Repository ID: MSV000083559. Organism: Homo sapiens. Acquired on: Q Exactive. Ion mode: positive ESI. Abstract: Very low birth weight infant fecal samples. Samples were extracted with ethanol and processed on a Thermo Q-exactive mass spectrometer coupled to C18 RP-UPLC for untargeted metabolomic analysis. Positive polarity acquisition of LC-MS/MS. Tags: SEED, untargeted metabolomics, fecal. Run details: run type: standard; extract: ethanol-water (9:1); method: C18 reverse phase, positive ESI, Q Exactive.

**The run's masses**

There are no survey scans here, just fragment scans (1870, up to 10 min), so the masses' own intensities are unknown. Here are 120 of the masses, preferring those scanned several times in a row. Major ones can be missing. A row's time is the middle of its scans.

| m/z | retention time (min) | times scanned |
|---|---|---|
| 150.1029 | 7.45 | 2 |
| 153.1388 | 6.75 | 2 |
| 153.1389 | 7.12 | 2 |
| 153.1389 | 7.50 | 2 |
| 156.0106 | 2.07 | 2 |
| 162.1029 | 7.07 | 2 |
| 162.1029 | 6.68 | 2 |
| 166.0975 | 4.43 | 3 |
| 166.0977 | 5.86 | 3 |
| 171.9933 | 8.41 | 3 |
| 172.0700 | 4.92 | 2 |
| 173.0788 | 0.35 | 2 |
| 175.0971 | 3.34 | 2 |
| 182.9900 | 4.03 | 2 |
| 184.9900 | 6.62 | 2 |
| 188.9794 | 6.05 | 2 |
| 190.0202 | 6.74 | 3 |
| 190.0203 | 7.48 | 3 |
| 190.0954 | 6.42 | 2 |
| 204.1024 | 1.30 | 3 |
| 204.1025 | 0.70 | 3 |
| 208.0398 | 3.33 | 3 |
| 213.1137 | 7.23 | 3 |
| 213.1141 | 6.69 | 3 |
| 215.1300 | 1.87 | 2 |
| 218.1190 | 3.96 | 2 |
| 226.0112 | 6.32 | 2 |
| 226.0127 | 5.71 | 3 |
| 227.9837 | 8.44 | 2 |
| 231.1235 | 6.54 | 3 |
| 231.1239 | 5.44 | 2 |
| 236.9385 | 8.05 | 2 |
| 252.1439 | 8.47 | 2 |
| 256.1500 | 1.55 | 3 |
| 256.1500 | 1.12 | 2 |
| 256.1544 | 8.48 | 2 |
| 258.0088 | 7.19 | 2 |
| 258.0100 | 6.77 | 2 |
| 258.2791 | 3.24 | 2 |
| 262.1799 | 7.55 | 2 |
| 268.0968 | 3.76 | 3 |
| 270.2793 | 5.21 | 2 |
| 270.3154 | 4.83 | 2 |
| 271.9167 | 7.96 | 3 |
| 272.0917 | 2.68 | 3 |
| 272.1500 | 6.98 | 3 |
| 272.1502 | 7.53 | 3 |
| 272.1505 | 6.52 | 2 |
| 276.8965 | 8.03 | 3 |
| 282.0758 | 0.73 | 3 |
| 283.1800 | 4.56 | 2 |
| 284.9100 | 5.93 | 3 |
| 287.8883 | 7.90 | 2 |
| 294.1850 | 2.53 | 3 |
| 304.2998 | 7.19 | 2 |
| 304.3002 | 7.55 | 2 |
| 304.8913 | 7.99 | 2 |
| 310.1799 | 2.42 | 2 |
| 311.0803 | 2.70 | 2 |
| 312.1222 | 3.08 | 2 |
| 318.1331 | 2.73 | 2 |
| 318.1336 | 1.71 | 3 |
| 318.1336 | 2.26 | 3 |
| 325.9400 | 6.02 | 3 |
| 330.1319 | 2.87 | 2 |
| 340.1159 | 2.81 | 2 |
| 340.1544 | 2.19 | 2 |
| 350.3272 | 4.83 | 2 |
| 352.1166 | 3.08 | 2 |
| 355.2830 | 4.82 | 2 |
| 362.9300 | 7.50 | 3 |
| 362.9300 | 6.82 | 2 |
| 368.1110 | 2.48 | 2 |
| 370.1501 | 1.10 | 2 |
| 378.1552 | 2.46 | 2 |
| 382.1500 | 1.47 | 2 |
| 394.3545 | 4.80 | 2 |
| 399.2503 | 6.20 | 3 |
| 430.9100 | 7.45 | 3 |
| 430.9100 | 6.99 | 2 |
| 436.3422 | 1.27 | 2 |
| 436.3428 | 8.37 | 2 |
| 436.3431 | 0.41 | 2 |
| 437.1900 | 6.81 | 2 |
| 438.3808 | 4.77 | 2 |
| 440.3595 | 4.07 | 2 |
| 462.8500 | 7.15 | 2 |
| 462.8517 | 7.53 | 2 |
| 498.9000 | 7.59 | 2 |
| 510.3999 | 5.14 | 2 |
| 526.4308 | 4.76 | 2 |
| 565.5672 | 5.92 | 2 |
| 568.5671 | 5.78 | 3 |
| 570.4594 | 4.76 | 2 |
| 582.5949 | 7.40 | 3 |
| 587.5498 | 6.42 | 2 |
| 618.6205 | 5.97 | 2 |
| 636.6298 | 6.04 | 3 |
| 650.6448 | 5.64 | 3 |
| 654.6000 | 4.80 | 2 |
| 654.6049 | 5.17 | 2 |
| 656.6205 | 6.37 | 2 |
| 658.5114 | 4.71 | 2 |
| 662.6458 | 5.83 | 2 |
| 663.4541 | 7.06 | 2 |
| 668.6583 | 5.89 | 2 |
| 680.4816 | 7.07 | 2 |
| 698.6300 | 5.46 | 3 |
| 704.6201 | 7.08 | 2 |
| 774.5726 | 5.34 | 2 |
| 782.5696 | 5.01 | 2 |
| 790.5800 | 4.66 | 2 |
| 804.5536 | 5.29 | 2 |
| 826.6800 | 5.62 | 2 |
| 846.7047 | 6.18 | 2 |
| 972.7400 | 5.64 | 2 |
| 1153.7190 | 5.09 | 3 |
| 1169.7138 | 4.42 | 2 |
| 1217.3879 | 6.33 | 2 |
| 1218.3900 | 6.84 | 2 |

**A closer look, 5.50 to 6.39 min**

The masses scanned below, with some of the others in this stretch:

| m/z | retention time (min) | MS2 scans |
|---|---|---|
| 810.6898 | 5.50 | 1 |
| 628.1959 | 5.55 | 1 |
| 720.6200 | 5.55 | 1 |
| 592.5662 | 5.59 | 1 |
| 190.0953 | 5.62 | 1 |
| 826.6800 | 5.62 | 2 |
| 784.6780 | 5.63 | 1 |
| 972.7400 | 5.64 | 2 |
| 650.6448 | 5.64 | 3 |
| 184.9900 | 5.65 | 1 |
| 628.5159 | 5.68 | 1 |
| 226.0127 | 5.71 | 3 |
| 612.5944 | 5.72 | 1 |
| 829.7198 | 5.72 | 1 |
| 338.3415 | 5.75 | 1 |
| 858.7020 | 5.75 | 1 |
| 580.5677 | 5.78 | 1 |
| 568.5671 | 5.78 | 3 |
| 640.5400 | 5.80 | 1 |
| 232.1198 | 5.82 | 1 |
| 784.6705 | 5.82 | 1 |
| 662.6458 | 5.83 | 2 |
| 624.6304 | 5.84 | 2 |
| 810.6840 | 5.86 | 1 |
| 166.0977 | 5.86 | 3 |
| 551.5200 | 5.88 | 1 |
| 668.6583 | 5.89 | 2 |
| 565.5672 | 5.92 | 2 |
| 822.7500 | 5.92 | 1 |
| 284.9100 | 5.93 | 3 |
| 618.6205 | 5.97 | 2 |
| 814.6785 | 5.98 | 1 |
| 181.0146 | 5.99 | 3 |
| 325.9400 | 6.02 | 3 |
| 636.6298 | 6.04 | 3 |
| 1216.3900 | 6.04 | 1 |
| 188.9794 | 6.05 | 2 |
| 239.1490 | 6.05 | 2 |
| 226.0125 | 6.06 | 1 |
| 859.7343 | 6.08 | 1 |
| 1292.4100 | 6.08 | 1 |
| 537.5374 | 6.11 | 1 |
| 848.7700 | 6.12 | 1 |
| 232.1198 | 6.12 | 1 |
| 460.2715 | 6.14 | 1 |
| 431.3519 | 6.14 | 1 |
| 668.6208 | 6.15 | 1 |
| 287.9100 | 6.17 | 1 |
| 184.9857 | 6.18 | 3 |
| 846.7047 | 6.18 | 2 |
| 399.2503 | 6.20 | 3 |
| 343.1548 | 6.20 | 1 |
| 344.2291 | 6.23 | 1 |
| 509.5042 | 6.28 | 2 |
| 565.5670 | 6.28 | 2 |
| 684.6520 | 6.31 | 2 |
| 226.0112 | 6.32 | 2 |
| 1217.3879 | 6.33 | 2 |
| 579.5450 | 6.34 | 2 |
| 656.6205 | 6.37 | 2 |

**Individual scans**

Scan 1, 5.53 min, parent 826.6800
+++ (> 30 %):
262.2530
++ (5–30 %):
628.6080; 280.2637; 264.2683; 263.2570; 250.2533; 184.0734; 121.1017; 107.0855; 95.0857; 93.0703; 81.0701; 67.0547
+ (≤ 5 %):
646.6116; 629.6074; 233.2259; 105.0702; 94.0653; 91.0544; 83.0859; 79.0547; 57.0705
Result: C48H92NO9+; most likely C48H91NO9 as [M+H]+. No structure assigned. Likely class: Sphingolipids.
Peaks: m/z 280.2637 C18H34NO+; m/z 264.2683 C18H34N+; m/z 262.2530 C18H32N+; m/z 250.2533 C17H32N+; m/z 121.1017 C9H13+; m/z 107.0855 C8H11+; m/z 95.0857 C7H11+; m/z 93.0703 C7H9+; m/z 81.0701 C6H9+; m/z 67.0547 C5H7+; m/z 57.0705 C4H9+

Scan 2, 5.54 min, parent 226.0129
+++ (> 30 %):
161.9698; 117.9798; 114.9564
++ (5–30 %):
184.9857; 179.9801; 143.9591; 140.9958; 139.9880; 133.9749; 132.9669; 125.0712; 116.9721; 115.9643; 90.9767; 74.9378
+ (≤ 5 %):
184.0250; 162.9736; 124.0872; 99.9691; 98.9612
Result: Reads as inorganic or metal-containing ion.

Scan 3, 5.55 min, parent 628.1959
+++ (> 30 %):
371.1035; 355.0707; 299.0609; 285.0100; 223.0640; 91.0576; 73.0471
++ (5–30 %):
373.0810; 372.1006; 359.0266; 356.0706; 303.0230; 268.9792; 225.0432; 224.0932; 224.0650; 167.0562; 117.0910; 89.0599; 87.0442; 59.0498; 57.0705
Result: Reads as siloxane background ion.

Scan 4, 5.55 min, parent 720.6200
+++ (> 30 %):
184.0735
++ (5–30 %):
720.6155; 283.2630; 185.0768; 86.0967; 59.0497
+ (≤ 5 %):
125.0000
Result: Low-mass fragments fit 86.0967 C5H12N+, 59.0497 C3H7O+.

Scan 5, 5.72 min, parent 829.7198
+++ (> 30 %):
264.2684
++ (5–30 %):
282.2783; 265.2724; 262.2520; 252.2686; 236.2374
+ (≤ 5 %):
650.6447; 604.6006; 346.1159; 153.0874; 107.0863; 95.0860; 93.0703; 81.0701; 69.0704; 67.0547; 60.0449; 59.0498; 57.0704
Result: C48H97N2O8+; most likely C48H93NO8 as [M+NH4]+. No structure assigned.
Peaks: m/z 604.6006 C40H78NO2+; m/z 282.2783 C18H36NO+; m/z 264.2684 C18H34N+; m/z 262.2520 C18H32N+; m/z 252.2686 C17H34N+; m/z 236.2374 C16H30N+; m/z 60.0449 C2H6NO+

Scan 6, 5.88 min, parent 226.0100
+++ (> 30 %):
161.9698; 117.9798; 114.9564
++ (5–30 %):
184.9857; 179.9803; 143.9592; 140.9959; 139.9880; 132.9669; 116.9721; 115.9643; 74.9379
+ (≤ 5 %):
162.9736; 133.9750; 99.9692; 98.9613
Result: Reads as inorganic or metal-containing ion.

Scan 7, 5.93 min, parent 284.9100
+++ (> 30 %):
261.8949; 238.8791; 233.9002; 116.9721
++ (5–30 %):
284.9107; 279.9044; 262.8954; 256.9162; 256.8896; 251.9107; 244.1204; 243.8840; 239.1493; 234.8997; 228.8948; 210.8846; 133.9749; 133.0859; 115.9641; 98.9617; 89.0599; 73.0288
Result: Reads as inorganic or metal-containing ion.

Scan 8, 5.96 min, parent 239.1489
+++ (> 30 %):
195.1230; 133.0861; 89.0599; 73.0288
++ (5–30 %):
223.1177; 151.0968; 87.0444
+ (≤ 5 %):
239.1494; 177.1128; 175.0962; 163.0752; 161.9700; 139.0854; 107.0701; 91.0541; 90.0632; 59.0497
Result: Likely pentaethylene glycol, OCCOCCOCCOCCOCCO (C10H22O6, [M+H]+). Likely class: Organooxygen compounds.
Peaks: m/z 239.1494 precursor; m/z 223.1177 C9H19O6+ loss of CH4; m/z 195.1230 C8H19O5+ loss of C2H4O; m/z 177.1128 C8H17O4+ loss of C2H6O2; m/z 151.0968 C6H15O4+ loss of C4H8O2; m/z 133.0861 C6H13O3+; m/z 89.0599 C4H9O2+; m/z 87.0444 C4H7O2+; m/z 73.0288 C3H5O2+
Chance of each structure for C10H22O6 [M+H]+: pentaethylene glycol, OCCOCCOCCOCCOCCO 88%; not listed 12%

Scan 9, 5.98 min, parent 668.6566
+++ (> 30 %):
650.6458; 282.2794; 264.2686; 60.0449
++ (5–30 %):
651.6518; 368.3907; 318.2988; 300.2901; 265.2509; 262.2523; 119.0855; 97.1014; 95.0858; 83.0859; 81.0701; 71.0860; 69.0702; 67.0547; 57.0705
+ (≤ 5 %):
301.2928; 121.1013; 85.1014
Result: Likely the lipid Cer 42:0;O3 (C42H85NO4, [M+H]+).
Peaks: m/z 650.6458 C42H84NO3+ loss of H2O; m/z 368.3907 C24H50NO+; m/z 318.2988 C18H40NO3+; m/z 300.2901 C18H38NO2+; m/z 282.2794 C18H36NO+; m/z 264.2686 C18H34N+; m/z 262.2523 C18H32N+; m/z 121.1013 C9H13+; m/z 119.0855 C9H11+; m/z 97.1014 C7H13+; m/z 95.0858 C7H11+; m/z 85.1014 C6H13+; m/z 83.0859 C6H11+; m/z 81.0701 C6H9+; m/z 71.0860 C5H11+; m/z 69.0702 C5H9+; m/z 67.0547 C5H7+; m/z 60.0449 C2H6NO+; m/z 57.0705 C4H9+

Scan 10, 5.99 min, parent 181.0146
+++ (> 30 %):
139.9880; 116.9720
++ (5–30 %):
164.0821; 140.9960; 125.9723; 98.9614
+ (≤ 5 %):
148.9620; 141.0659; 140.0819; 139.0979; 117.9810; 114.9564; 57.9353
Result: Reads as inorganic or metal-containing ion.

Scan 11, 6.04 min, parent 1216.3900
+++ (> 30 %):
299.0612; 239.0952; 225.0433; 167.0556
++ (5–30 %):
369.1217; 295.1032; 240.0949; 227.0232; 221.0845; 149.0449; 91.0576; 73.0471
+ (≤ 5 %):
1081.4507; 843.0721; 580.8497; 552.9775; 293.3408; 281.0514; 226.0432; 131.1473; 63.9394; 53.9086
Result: Reads as siloxane background ion.

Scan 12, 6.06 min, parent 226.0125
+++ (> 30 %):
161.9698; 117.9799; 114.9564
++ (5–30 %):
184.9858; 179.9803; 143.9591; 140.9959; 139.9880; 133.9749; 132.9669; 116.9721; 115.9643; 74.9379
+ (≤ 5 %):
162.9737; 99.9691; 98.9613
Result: Reads as inorganic or metal-containing ion.

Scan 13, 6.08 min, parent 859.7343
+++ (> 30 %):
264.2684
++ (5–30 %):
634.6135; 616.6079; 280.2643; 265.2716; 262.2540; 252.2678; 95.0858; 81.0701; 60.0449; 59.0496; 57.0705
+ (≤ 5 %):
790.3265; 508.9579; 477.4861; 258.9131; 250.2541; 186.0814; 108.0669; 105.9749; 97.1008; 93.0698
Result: Likely the lipid HexCer 43:1;O3 (C49H95NO9, [M+NH4]+).
Peaks: m/z 634.6135 C41H80NO3+; m/z 280.2643 C18H34NO+; m/z 264.2684 C18H34N+; m/z 262.2540 C18H32N+; m/z 252.2678 C17H34N+; m/z 250.2541 C17H32N+; m/z 97.1008 C7H13+; m/z 95.0858 C7H11+; m/z 93.0698 C7H9+; m/z 81.0701 C6H9+; m/z 60.0449 C2H6NO+; m/z 59.0496 C3H7O+; m/z 57.0705 C4H9+

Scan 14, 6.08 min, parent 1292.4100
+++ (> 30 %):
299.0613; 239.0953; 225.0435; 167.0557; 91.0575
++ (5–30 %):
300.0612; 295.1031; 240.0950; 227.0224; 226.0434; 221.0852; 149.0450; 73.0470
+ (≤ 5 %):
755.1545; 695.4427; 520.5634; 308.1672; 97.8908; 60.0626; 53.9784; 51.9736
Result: Reads as siloxane background ion.

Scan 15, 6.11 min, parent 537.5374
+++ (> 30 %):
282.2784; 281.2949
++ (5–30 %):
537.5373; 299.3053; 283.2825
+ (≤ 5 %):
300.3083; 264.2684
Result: [M+H]+ of C34H68N2O2; a weak lead is N-[2-(hexadecanoylamino)ethyl]hexadecanamide, CCCCCCCCCCCCCCCC(=O)NCCNC(=O)CCCCCCCCCCCCCCC or something close to it. Likely class: Fatty Acyls.
Peaks: m/z 537.5373 precursor; m/z 299.3053 C18H39N2O+; m/z 282.2784 C18H36NO+; m/z 281.2949 C18H37N2+

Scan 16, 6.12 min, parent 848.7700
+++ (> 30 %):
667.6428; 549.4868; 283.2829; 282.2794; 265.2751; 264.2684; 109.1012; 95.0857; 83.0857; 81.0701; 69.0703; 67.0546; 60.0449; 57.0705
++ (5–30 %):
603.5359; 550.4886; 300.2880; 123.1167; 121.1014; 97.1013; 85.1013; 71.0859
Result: Tentative composition C53H102NO6+. Likely class: Glycerolipids.
Peaks: m/z 603.5359 C39H71O4+; m/z 549.4868 C35H65O4+; m/z 282.2794 C18H36NO+; m/z 264.2684 C18H34N+; m/z 123.1167 C9H15+; m/z 121.1014 C9H13+; m/z 109.1012 C8H13+; m/z 97.1013 C7H13+; m/z 95.0857 C7H11+; m/z 85.1013 C6H13+; m/z 83.0857 C6H11+; m/z 81.0701 C6H9+; m/z 71.0859 C5H11+; m/z 69.0703 C5H9+; m/z 67.0546 C5H7+; m/z 57.0705 C4H9+

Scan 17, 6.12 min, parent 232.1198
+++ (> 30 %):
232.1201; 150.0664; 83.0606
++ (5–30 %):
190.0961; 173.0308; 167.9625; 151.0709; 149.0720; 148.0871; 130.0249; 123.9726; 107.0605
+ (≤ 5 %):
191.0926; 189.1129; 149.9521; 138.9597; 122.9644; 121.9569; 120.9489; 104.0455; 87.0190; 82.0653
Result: C11H14N5O+; most likely C11H13N5O as [M+H]+. No structure assigned.
Peaks: m/z 232.1201 precursor; m/z 150.0664 C7H8N3O+ loss of C4H6N2; m/z 149.0720 C8H9N2O+ loss of C3H5N3; m/z 148.0871 C8H10N3+ loss of C3H4N2O; m/z 107.0605 C6H7N2+; m/z 83.0606 C4H7N2+

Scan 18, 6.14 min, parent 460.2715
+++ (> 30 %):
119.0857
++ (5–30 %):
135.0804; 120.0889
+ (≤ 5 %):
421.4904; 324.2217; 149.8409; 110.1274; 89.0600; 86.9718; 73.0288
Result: Low-mass fragments fit 119.0857 C9H11+.

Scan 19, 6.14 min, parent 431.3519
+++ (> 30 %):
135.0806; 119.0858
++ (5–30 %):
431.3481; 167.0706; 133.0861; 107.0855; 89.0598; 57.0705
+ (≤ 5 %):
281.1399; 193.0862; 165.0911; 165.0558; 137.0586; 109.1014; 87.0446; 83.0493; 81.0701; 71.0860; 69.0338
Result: C28H47O3+; most likely C28H46O3 as [M+H]+. No structure assigned.
Peaks: m/z 431.3481 precursor; m/z 167.0706 C9H11O3+; m/z 135.0806 C9H11O+; m/z 119.0858 C9H11+; m/z 107.0855 C8H11+; m/z 57.0705 C4H9+
Chance of each structure for C28H46O3 [M+H]+: CC(=CCC1=C(O)C(C)=C(C)C(=O)C1=O)CCCC(C)CCCC(C)CCCC(C)C 14%; COC1=CC(=O)C(C)=C(CC=C(C)CCCC(C)CCCC(C)CCCC(C)C)C1=O (in silico) 6%; COC1=C(CC=C(C)CCCC(C)CCCC(C)CCCC(C)C)C(=O)C(C)=CC1=O 4%; not listed 76%

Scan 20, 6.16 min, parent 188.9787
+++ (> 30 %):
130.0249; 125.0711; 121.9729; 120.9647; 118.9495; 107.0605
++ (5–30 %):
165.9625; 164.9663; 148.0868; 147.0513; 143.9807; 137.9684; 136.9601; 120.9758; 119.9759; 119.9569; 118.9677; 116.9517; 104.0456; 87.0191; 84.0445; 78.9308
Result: Unassigned.

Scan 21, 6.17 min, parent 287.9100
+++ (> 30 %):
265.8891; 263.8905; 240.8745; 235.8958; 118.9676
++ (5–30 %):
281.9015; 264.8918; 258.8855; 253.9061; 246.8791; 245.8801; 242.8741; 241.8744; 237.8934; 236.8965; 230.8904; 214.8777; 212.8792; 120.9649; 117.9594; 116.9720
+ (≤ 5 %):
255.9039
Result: Reads as inorganic or metal-containing ion.

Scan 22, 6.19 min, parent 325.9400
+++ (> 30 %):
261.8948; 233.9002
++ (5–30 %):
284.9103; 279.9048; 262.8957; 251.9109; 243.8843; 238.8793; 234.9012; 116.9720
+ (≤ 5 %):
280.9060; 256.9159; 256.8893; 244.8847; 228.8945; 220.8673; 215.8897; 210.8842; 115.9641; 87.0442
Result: Reads as inorganic or metal-containing ion.

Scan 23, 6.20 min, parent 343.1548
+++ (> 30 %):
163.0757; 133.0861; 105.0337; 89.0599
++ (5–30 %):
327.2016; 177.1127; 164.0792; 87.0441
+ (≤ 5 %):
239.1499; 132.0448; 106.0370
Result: [M+H]+ of C20H22O5; best candidate, uncertain: Di(propylene glycol) dibenzoate, CC(COCC(C)OC(=O)c1ccccc1)OC(=O)c1ccccc1. Likely class: Benzene and substituted derivatives.
Peaks: m/z 163.0757 C10H11O2+; m/z 105.0337 C7H5O+; m/z 87.0441 C4H7O2+
Chance of each structure for C20H22O5 [M+H]+: Di(propylene glycol) dibenzoate, CC(COCC(C)OC(=O)c1ccccc1)OC(=O)c1ccccc1 57%; 2-(2-benzoyloxypropoxy)propyl benzoate, CC(COC(=O)c1ccccc1)OCC(C)OC(=O)c1ccccc1 11%; 3-(3-benzoyloxypropoxy)propyl benzoate, O=C(OCCCOCCCOC(=O)c1ccccc1)c1ccccc1 10%; 2-(1-benzoyloxypropan-2-yloxy)propyl benzoate, CC(COC(=O)c1ccccc1)OC(C)COC(=O)c1ccccc1 9%; not listed 13%

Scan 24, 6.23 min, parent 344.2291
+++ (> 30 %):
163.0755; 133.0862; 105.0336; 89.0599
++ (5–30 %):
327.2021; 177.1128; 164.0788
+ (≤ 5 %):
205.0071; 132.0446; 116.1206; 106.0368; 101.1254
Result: Likely heptaethylene glycol, OCCOCCOCCOCCOCCOCCOCCO (C14H30O8, [M+NH4]+). Likely class: Organooxygen compounds.
Peaks: m/z 327.2021 C14H31O8+ loss of NH3; m/z 177.1128 C8H17O4+; m/z 163.0755 C10H11O2+; m/z 133.0862 C6H13O3+; m/z 105.0336 C7H5O+; m/z 89.0599 C4H9O2+
Chance of each structure for C14H30O8 [M+NH4]+: heptaethylene glycol, OCCOCCOCCOCCOCCOCCOCCO 89%; not listed 11%

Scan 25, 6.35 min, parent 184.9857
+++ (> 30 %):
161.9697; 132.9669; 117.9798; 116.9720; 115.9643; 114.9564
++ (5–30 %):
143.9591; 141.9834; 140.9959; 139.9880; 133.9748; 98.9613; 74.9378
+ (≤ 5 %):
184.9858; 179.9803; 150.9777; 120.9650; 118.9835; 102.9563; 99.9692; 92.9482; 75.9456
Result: Reads as inorganic or metal-containing ion.

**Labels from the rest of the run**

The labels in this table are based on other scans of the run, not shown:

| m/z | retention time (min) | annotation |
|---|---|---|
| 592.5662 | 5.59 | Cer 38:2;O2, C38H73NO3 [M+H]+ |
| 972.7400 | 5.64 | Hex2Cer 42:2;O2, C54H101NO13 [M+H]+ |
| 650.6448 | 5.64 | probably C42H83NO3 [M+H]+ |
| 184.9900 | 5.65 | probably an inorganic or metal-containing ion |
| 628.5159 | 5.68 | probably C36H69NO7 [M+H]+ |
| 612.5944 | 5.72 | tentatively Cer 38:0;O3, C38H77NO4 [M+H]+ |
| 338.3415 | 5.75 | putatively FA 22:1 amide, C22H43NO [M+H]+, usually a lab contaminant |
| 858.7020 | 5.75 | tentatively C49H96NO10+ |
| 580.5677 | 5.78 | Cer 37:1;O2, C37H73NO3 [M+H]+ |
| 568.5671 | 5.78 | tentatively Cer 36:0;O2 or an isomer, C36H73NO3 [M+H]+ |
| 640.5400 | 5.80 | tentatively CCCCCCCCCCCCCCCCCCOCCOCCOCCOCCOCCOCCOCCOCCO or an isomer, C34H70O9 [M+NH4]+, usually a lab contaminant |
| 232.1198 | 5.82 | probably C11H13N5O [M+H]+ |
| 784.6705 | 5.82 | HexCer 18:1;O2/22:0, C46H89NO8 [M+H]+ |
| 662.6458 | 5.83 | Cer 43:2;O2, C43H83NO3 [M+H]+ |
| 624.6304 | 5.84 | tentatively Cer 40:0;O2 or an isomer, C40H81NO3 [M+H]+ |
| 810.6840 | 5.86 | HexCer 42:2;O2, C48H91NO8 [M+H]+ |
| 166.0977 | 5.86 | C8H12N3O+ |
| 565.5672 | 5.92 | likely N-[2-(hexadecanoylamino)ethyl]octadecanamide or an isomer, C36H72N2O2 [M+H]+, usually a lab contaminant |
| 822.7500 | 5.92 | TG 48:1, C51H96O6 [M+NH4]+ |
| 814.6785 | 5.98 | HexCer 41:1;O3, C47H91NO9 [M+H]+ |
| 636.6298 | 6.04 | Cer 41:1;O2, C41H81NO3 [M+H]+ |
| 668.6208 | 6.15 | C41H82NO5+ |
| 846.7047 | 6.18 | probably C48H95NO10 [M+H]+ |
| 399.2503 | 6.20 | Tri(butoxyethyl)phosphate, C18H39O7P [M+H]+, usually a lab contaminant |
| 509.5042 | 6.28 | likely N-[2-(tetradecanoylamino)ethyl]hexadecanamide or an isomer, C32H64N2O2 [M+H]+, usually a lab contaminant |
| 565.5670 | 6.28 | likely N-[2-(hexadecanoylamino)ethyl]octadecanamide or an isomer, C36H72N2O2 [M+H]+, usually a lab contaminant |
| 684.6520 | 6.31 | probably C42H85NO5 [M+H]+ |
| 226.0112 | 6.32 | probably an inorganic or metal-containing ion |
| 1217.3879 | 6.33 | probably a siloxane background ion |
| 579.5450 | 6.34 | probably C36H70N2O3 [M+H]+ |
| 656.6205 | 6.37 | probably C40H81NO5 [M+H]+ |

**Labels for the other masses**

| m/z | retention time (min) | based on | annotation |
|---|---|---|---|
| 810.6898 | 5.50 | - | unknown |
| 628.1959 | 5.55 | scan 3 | probably a siloxane background ion |
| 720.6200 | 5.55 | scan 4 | unknown |
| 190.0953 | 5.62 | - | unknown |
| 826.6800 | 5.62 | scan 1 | probably C48H91NO9 [M+H]+ |
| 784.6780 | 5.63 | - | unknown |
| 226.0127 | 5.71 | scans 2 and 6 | probably an inorganic or metal-containing ion |
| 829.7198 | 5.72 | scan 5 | probably C48H93NO8 [M+NH4]+ |
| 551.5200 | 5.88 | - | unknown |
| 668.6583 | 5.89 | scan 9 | likely Cer 42:0;O3, C42H85NO4 [M+H]+ |
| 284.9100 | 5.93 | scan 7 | probably an inorganic or metal-containing ion |
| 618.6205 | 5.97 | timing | probably [M+H-H2O]+ of the molecule that gives 636.6298 (Cer 41:1;O2) |
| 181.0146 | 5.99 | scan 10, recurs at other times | probably an inorganic or metal-containing ion (perhaps background, or a peak's tail) |
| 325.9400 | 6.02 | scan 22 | probably an inorganic or metal-containing ion |
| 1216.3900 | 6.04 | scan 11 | probably a siloxane background ion |
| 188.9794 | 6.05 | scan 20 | unknown |
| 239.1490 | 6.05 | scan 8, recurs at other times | likely pentaethylene glycol, C10H22O6 [M+H]+, usually a lab contaminant (perhaps background, or a peak's tail) |
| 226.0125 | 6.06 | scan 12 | probably an inorganic or metal-containing ion |
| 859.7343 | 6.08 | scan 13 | likely HexCer 43:1;O3, C49H95NO9 [M+NH4]+ |
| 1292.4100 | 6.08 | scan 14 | probably a siloxane background ion |
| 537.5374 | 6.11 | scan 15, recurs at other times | tentatively N-[2-(hexadecanoylamino)ethyl]hexadecanamide or an isomer, C34H68N2O2 [M+H]+, usually a lab contaminant (perhaps background, or a peak's tail) |
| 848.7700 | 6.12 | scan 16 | tentatively C53H102NO6+ |
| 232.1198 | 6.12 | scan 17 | probably C11H13N5O [M+H]+ |
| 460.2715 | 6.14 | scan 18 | unknown |
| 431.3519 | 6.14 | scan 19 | probably C28H46O3 [M+H]+ |
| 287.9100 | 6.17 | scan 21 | probably an inorganic or metal-containing ion |
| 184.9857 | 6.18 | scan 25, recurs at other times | probably an inorganic or metal-containing ion (perhaps background, or a peak's tail) |
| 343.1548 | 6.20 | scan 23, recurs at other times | tentatively Di(propylene glycol) dibenzoate, C20H22O5 [M+H]+, usually a lab contaminant (perhaps background, or a peak's tail) |
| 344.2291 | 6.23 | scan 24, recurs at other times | likely heptaethylene glycol, C14H30O8 [M+NH4]+, usually a lab contaminant (perhaps background, or a peak's tail) |

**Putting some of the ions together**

- At 6.04 min, 2 masses probably come from one molecule, Cer 41:1;O2 (C41H81NO3): 636.6298 [M+H]+ and 618.6205 [M+H-H2O]+.